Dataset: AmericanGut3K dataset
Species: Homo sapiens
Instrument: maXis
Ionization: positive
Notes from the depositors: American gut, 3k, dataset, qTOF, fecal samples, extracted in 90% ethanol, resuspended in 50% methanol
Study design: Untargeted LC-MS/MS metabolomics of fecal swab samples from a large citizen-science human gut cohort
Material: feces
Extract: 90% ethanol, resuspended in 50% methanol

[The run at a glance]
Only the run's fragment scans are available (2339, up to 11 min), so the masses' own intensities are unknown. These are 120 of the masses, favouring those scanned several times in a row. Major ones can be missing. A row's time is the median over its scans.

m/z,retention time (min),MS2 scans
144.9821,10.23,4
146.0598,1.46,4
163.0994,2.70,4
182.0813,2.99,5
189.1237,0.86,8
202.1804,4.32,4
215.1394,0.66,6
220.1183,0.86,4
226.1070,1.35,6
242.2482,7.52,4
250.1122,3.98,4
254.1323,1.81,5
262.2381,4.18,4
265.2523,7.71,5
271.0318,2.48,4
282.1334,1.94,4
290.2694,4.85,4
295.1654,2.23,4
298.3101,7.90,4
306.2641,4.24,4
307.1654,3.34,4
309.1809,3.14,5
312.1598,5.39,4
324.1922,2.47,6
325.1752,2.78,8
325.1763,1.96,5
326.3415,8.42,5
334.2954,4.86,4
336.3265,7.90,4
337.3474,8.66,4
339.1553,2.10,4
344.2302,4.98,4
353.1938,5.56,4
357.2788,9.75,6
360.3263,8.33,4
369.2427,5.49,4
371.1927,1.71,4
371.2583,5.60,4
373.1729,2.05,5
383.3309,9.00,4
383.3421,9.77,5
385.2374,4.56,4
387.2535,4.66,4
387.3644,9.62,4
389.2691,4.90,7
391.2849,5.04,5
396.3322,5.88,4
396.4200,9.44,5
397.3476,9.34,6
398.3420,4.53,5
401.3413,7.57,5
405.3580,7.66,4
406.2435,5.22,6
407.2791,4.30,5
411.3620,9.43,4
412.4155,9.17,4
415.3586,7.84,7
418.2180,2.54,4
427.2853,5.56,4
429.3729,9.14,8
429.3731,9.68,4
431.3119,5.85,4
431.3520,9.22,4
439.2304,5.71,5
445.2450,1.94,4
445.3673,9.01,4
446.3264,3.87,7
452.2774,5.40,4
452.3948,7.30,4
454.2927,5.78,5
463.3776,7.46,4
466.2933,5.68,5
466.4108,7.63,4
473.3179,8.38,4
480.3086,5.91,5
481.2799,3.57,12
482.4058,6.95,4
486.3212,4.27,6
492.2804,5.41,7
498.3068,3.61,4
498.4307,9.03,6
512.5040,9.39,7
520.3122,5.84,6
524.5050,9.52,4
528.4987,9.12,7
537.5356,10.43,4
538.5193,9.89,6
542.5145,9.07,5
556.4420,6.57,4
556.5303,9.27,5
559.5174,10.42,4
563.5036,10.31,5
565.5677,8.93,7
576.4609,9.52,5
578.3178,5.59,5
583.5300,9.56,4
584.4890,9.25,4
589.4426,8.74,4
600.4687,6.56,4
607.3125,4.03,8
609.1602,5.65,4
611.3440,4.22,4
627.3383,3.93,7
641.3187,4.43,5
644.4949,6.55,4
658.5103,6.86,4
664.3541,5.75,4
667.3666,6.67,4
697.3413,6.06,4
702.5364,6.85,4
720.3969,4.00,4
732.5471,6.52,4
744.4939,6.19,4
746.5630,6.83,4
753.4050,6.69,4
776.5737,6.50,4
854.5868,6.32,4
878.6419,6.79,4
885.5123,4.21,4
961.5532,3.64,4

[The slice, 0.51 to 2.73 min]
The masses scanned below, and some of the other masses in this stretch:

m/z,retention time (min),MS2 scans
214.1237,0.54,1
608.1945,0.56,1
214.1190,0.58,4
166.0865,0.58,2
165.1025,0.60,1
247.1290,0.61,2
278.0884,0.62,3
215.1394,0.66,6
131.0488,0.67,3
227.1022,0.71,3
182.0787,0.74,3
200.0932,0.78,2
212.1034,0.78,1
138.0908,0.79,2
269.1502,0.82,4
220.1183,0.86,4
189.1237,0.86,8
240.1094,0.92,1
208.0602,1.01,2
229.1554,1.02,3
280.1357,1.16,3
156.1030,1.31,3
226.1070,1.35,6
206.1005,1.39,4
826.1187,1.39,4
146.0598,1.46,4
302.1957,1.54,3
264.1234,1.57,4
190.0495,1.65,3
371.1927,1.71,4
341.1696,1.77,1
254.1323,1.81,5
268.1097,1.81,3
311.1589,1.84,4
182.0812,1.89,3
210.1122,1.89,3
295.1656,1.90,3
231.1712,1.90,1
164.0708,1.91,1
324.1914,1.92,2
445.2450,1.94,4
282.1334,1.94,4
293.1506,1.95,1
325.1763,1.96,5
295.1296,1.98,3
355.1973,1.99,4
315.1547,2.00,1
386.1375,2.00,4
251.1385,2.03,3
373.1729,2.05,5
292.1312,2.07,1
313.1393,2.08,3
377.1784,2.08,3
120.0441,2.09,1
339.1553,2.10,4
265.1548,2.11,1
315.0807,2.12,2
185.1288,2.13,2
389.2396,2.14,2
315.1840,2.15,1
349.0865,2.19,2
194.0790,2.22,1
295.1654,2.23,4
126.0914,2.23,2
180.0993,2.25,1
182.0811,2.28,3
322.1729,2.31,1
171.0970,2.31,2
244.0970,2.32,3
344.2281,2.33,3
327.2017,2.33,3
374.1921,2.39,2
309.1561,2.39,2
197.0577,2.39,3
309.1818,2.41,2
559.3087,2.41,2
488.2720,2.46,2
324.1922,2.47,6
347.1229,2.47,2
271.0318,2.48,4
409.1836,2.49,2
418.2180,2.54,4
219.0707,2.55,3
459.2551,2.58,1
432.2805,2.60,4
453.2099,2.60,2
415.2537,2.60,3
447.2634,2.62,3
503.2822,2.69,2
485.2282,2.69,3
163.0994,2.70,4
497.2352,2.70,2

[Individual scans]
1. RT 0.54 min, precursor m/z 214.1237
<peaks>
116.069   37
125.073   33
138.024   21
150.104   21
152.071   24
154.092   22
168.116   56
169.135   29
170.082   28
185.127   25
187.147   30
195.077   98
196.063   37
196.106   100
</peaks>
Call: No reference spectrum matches. No confident formula.

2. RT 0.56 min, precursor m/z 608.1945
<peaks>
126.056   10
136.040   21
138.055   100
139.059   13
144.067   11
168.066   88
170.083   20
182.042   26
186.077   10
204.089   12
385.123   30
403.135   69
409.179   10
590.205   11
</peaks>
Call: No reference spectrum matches. No confident formula. By mass alone: 168.066 C8H10NO3+, 138.055 C7H8NO2+, 126.056 C6H8NO2+.

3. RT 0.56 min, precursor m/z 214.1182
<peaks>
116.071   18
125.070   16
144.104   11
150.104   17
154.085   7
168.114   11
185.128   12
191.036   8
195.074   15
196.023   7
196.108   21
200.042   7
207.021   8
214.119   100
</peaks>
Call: C9H16N3O3+; most likely C9H15N3O3 as [M+H]+. No structure assigned.

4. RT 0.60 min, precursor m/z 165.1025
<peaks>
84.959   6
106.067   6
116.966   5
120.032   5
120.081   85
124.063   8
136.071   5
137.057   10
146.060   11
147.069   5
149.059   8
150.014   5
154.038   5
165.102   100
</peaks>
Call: C9H13N2O+; most likely C9H12N2O as [M+H]+. No structure assigned. (p = 0.76).
Possible structures for C9H12N2O [M+H]+ (probability):
- 0.36 NC(=O)C(N)Cc1ccccc1
- 0.64 not listed
Peaks:
- 165.102 precursor
- 120.081 C8H10N+

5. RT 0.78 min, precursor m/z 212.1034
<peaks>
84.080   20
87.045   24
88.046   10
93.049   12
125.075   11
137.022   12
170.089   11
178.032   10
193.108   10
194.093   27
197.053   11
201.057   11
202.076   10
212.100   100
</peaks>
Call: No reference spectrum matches. No confident formula. Neutral losses: H2O to 194.093. By mass alone: 84.080 C5H10N+. Possible markers: 84.080 (lysine or pipecolate immonium).

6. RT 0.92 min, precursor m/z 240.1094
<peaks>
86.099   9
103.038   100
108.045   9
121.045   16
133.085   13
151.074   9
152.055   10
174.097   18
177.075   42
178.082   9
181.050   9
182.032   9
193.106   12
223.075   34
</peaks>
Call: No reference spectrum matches. No confident formula. By mass alone: 103.038 C4H7O3+.

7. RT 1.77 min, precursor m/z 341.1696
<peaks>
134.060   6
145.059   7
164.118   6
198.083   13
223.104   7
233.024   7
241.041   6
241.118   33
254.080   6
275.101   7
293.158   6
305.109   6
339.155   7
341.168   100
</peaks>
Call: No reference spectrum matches. No confident formula. By mass alone: 164.118 C9H14N3+.

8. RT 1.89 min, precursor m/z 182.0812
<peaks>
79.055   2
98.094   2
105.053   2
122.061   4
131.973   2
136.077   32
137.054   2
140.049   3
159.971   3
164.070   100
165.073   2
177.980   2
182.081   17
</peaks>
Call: C9H12NO3+; most likely C9H11NO3 as [M+H]+. No structure assigned. A better scan would help confirm this. (p = 0.82).
Peaks:
- 182.081 precursor
- 164.070 C9H10NO2+

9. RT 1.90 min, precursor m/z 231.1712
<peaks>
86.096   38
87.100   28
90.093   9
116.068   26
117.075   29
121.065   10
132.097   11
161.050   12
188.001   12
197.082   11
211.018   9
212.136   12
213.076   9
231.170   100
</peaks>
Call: Composition C11H23N2O3+; not identified further. A better scan would help confirm this.

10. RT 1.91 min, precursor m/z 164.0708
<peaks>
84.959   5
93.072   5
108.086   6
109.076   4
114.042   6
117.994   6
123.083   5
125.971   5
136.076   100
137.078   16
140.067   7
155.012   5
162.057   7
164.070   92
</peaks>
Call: Elutes with scan 8, and together they fit one molecule, C9H11NO3, as [M+H]+ there and [M+H-H2O]+ here. The ion is then C9H10NO2+.
Peaks:
- 164.070 precursor
- 136.076 C8H10NO+

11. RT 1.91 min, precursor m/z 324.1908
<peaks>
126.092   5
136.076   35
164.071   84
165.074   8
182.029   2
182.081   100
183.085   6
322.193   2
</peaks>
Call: Tentative composition C16H26N3O4+. (p = 0.76).
Peaks:
- 182.081 C9H12NO3+
- 164.071 C9H10NO2+
- 136.076 C8H10NO+
- 126.092 C7H12NO+

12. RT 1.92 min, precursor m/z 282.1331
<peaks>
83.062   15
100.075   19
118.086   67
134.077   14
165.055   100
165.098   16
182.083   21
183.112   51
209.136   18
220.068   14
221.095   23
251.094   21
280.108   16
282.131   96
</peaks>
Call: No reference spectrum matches. No confident formula. By mass alone: 118.086 C5H12NO2+.

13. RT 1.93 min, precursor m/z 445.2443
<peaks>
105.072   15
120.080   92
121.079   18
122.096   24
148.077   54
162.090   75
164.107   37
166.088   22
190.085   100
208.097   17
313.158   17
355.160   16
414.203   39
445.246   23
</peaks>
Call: Tentative composition C23H33N4O5+. (p = 0.71).
Possible structures for C23H32N4O5 [M+H]+ (probability):
- 0.35 Radiosumin B, CNC1C=CC(=CC(NC(C)=O)C(=O)NC(C=C2C=CC(NC(C)=O)CC2)C(=O)O)CC1
- 0.65 not listed
Peaks:
- 445.246 precursor
- 414.203 C22H28N3O5+
- 313.158 C21H19N3+•
- 208.097 C11H14NO3+
- 190.085 C9H10N4O+•
- 164.107 C10H14NO+
- 162.090 C8H10N4+•
- 148.077 C9H10NO+
- 122.096 C8H12N+
- 120.080 C8H10N+

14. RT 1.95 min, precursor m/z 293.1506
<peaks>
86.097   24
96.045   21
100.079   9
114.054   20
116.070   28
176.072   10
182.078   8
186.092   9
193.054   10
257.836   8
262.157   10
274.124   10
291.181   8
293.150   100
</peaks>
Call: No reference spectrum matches. No confident formula. By mass alone: 116.070 C5H10NO2+, 86.097 C5H12N+. Possible markers: 86.097 (leucine or isoleucine immonium).

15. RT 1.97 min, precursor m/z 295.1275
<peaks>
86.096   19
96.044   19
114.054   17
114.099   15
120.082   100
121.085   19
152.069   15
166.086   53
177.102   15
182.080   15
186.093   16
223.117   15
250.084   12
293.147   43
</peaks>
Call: Composition C14H19N2O5+; not identified further. A better scan would help confirm this.

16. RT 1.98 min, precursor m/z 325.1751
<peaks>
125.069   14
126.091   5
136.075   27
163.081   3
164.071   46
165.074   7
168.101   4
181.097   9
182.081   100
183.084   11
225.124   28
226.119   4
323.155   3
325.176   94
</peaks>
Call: Tentative composition C16H25N2O5+. A better scan would help confirm this. (p = 0.72).
Peaks:
- 325.176 precursor
- 225.124 C11H17N2O3+
- 182.081 C9H12NO3+
- 181.097 C9H13N2O2+
- 164.071 C9H10NO2+
- 126.091 C7H12NO+

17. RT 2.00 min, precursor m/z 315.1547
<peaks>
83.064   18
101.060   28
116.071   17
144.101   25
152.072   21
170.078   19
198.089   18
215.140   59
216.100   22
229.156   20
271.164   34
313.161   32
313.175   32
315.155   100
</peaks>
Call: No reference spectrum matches. No confident formula. Neutral losses: CO2 to 271.164. By mass alone: 116.071 C5H10NO2+, 101.060 C5H9O2+.

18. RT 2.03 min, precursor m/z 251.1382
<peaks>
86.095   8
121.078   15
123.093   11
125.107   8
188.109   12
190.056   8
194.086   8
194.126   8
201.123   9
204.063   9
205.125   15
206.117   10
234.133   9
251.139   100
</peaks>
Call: Tentative composition C13H19N2O3+. A better scan would help confirm this.

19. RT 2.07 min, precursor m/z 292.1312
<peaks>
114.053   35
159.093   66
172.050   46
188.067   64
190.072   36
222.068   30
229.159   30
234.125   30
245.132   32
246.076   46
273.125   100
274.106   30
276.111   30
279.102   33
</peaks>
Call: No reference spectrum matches. No confident formula.

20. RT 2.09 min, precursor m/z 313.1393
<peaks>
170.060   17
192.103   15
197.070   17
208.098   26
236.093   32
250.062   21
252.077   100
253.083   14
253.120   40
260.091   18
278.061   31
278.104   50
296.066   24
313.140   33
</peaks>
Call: Tentative composition C14H21N2O6+.

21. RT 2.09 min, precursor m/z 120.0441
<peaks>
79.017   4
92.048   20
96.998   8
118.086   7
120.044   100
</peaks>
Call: Composition C7H6NO+; not identified further. A better scan would help confirm this.

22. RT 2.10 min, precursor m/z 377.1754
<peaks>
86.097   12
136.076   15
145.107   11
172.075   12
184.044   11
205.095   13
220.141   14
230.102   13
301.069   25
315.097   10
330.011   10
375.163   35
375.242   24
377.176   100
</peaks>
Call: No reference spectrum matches. No confident formula. By mass alone: 136.076 C8H10NO+, 86.097 C5H12N+. Possible markers: 136.076 (tyrosine immonium), 86.097 (leucine or isoleucine immonium).

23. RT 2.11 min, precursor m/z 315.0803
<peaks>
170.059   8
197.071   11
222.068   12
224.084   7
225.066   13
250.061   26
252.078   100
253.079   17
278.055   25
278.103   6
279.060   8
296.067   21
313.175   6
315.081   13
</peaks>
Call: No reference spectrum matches. Formula candidates: C16H15N2O3S+ 0.16.

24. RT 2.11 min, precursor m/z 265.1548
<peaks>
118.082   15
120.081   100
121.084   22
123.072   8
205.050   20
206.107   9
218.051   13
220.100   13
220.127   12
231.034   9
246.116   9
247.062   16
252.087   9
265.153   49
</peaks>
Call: C14H21N2O3+; most likely C14H20N2O3 as [M+H]+. No structure assigned.

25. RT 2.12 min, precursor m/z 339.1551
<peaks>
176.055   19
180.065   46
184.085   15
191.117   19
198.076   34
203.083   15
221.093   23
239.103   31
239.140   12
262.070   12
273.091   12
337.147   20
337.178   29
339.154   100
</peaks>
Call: Tentative composition C16H23N2O6+.

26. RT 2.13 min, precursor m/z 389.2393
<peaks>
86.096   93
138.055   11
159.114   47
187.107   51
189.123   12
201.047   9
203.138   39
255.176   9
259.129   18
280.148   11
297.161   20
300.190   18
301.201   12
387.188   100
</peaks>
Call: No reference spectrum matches. No confident formula. By mass alone: 138.055 C7H8NO2+, 86.096 C5H12N+. Possible markers: 86.096 (leucine or isoleucine immonium).

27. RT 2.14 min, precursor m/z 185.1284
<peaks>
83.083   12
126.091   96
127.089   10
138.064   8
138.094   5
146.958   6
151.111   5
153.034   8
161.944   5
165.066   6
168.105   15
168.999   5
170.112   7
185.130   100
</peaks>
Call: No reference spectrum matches. Formula candidates: C9H17N2O2+ 0.30.

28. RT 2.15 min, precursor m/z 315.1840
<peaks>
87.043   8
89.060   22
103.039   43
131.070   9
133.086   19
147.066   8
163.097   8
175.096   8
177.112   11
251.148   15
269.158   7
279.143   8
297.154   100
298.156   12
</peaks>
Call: Likely magnesium adduct ion: MgC15H31O3S+. (p = 0.50)

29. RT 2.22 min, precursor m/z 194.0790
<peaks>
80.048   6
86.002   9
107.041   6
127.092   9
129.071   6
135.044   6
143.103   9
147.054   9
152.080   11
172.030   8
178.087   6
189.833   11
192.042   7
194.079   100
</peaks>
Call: Composition C8H13NNaO3+; not identified further. Another ion of the same compound would help confirm this.

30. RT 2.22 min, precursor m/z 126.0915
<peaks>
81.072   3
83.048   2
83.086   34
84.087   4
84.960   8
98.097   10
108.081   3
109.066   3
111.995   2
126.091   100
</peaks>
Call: C7H12NO+; most likely C7H11NO as [M+H]+. No structure assigned. (p = 0.79).
Possible structures for C7H11NO [M+H]+ (probability):
- 0.25 cyclohexyl isocyanate, O=C=NC1CCCCC1
- 0.19 2,5-dimethyl-2,5-dihydro-1H-pyridin-6-one, CC1C=CC(C)C(=O)N1
- 0.08 2,3,4-trimethyl-1,2-dihydropyrrol-5-one, CC1=C(C)C(C)NC1=O
- 0.48 not listed
Peaks:
- 126.091 precursor
- 109.066 C7H9O+
- 108.081 C7H10N+
- 98.097 C6H12N+
- 83.086 C6H11+
- 83.048 C5H7O+

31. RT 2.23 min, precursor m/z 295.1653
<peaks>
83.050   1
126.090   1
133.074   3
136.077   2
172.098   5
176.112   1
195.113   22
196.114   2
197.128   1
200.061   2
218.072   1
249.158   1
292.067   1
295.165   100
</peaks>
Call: C15H23N2O4+; most likely C15H22N2O4 as [M+H]+. No structure assigned. A better scan would help confirm this. (p = 0.77).
Peaks:
- 295.165 precursor
- 197.128 C10H17N2O2+
- 195.113 C10H15N2O2+

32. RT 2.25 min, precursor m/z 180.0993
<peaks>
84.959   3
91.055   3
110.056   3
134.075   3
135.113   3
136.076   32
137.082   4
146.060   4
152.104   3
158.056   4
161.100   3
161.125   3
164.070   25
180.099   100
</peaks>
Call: Tentative composition C8H15NNaO2+. A better scan would help confirm this.

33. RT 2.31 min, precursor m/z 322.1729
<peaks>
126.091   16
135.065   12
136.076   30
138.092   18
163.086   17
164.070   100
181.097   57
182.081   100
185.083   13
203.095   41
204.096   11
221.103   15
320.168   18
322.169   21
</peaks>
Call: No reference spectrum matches. No confident formula. By mass alone: 138.092 C8H12NO+, 136.076 C8H10NO+. Possible markers: 136.076 (tyrosine immonium).

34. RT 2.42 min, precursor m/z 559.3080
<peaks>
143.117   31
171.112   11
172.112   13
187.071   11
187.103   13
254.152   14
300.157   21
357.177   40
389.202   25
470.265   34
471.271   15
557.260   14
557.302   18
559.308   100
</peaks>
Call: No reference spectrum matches. No confident formula. By mass alone: 172.112 C12H14N+.

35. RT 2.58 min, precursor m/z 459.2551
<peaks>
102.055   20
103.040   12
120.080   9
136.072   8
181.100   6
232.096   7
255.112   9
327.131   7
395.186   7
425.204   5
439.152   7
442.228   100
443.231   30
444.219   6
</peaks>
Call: Tentative composition C28H32FN4O+. (p = 0.57).
Peaks:
- 442.228 C28H29FN3O+
- 120.080 C8H10N+

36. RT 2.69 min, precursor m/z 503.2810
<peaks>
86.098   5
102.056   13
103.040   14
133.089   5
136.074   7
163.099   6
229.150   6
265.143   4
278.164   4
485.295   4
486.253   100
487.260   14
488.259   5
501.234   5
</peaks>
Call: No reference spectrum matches. No confident formula. By mass alone: 103.040 C4H7O3+.

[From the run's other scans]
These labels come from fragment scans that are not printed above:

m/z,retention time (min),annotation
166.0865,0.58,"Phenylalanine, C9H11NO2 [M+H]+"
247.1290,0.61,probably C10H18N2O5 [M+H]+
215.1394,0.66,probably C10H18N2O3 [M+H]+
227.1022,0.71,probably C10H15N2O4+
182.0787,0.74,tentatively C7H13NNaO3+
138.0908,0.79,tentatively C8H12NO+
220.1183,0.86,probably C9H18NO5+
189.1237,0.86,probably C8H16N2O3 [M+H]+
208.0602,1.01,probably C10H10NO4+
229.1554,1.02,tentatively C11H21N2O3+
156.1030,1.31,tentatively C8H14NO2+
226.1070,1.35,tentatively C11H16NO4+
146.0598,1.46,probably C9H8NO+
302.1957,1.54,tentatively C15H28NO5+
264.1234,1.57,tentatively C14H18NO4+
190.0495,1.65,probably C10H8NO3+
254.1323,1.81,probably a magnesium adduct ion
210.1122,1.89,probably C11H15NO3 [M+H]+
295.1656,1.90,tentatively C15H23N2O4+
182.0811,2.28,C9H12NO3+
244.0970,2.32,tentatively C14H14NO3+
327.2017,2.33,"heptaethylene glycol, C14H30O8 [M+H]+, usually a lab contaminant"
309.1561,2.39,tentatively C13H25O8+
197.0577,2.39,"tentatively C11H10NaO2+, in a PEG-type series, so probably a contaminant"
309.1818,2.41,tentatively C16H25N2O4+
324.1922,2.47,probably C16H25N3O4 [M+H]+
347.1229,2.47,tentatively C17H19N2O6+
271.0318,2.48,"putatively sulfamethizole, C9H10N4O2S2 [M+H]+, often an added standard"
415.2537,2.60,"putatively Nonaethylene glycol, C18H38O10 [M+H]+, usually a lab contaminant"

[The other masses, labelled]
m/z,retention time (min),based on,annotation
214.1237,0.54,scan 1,no label
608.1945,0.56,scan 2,no label
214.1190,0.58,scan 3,probably C9H15N3O3 [M+H]+
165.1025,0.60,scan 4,probably C9H12N2O [M+H]+
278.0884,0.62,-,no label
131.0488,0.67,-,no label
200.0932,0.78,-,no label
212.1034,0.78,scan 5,no label
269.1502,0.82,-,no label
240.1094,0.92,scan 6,no label
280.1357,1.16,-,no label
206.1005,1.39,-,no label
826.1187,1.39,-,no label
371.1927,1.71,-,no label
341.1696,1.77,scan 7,no label
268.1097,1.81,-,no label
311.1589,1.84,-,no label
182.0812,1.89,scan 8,probably C9H11NO3 [M+H]+
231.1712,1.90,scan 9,probably C11H23N2O3+
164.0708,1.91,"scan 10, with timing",probably [M+H-H2O]+ of the molecule that gives 182.0812 (C9H11NO3)
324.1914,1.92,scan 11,tentatively C16H26N3O4+
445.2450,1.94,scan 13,tentatively C23H33N4O5+
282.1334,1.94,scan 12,no label
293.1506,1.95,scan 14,no label
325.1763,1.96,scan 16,tentatively C16H25N2O5+
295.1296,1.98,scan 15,probably C14H19N2O5+
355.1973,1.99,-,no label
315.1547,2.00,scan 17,no label
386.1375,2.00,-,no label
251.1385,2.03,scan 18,tentatively C13H19N2O3+
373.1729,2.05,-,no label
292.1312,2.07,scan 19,no label
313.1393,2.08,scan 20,tentatively C14H21N2O6+
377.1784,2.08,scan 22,no label
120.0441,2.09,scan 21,probably C7H6NO+
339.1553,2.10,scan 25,tentatively C16H23N2O6+
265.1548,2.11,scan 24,probably C14H20N2O3 [M+H]+
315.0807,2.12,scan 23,no label
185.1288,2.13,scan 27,no label
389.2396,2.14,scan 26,no label
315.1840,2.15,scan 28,probably a magnesium adduct ion
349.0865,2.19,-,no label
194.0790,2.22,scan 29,probably C8H13NNaO3+
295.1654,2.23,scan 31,probably C15H22N2O4 [M+H]+
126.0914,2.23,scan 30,probably C7H11NO [M+H]+
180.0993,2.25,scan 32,tentatively C8H15NNaO2+
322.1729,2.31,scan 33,no label
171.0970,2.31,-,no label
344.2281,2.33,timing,"probably [M+NH4]+ of the molecule that gives 327.2017 (heptaethylene glycol), usually a lab contaminant"
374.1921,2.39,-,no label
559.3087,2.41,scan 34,no label
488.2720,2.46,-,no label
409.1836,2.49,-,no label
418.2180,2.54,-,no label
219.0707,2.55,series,"probably a PEG-type polymer or detergent, one of a series 44.026 Da apart in neutral mass"
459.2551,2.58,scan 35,tentatively C28H32FN4O+
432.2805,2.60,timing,"probably [M+NH4]+ of the molecule that gives 415.2537 (putatively Nonaethylene glycol), usually a lab contaminant"
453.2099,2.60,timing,"probably [M+K]+ of the molecule that gives 415.2537 (putatively Nonaethylene glycol), usually a lab contaminant"
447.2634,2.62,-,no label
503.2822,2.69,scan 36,no label
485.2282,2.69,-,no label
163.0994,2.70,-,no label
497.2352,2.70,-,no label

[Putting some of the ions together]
- At 1.89 min, 2 masses probably come from one molecule, C9H11NO3: 182.0812 [M+H]+ and 164.0708 [M+H-H2O]+.
- At 2.33 min, 2 masses probably come from one molecule, heptaethylene glycol (C14H30O8), usually a lab contaminant: 327.2017 [M+H]+ and 344.2281 [M+NH4]+.
- At 2.60 min, 3 masses probably come from one molecule, putatively Nonaethylene glycol (C18H38O10), usually a lab contaminant: 415.2537 [M+H]+, 432.2805 [M+NH4]+ and 453.2099 [M+K]+.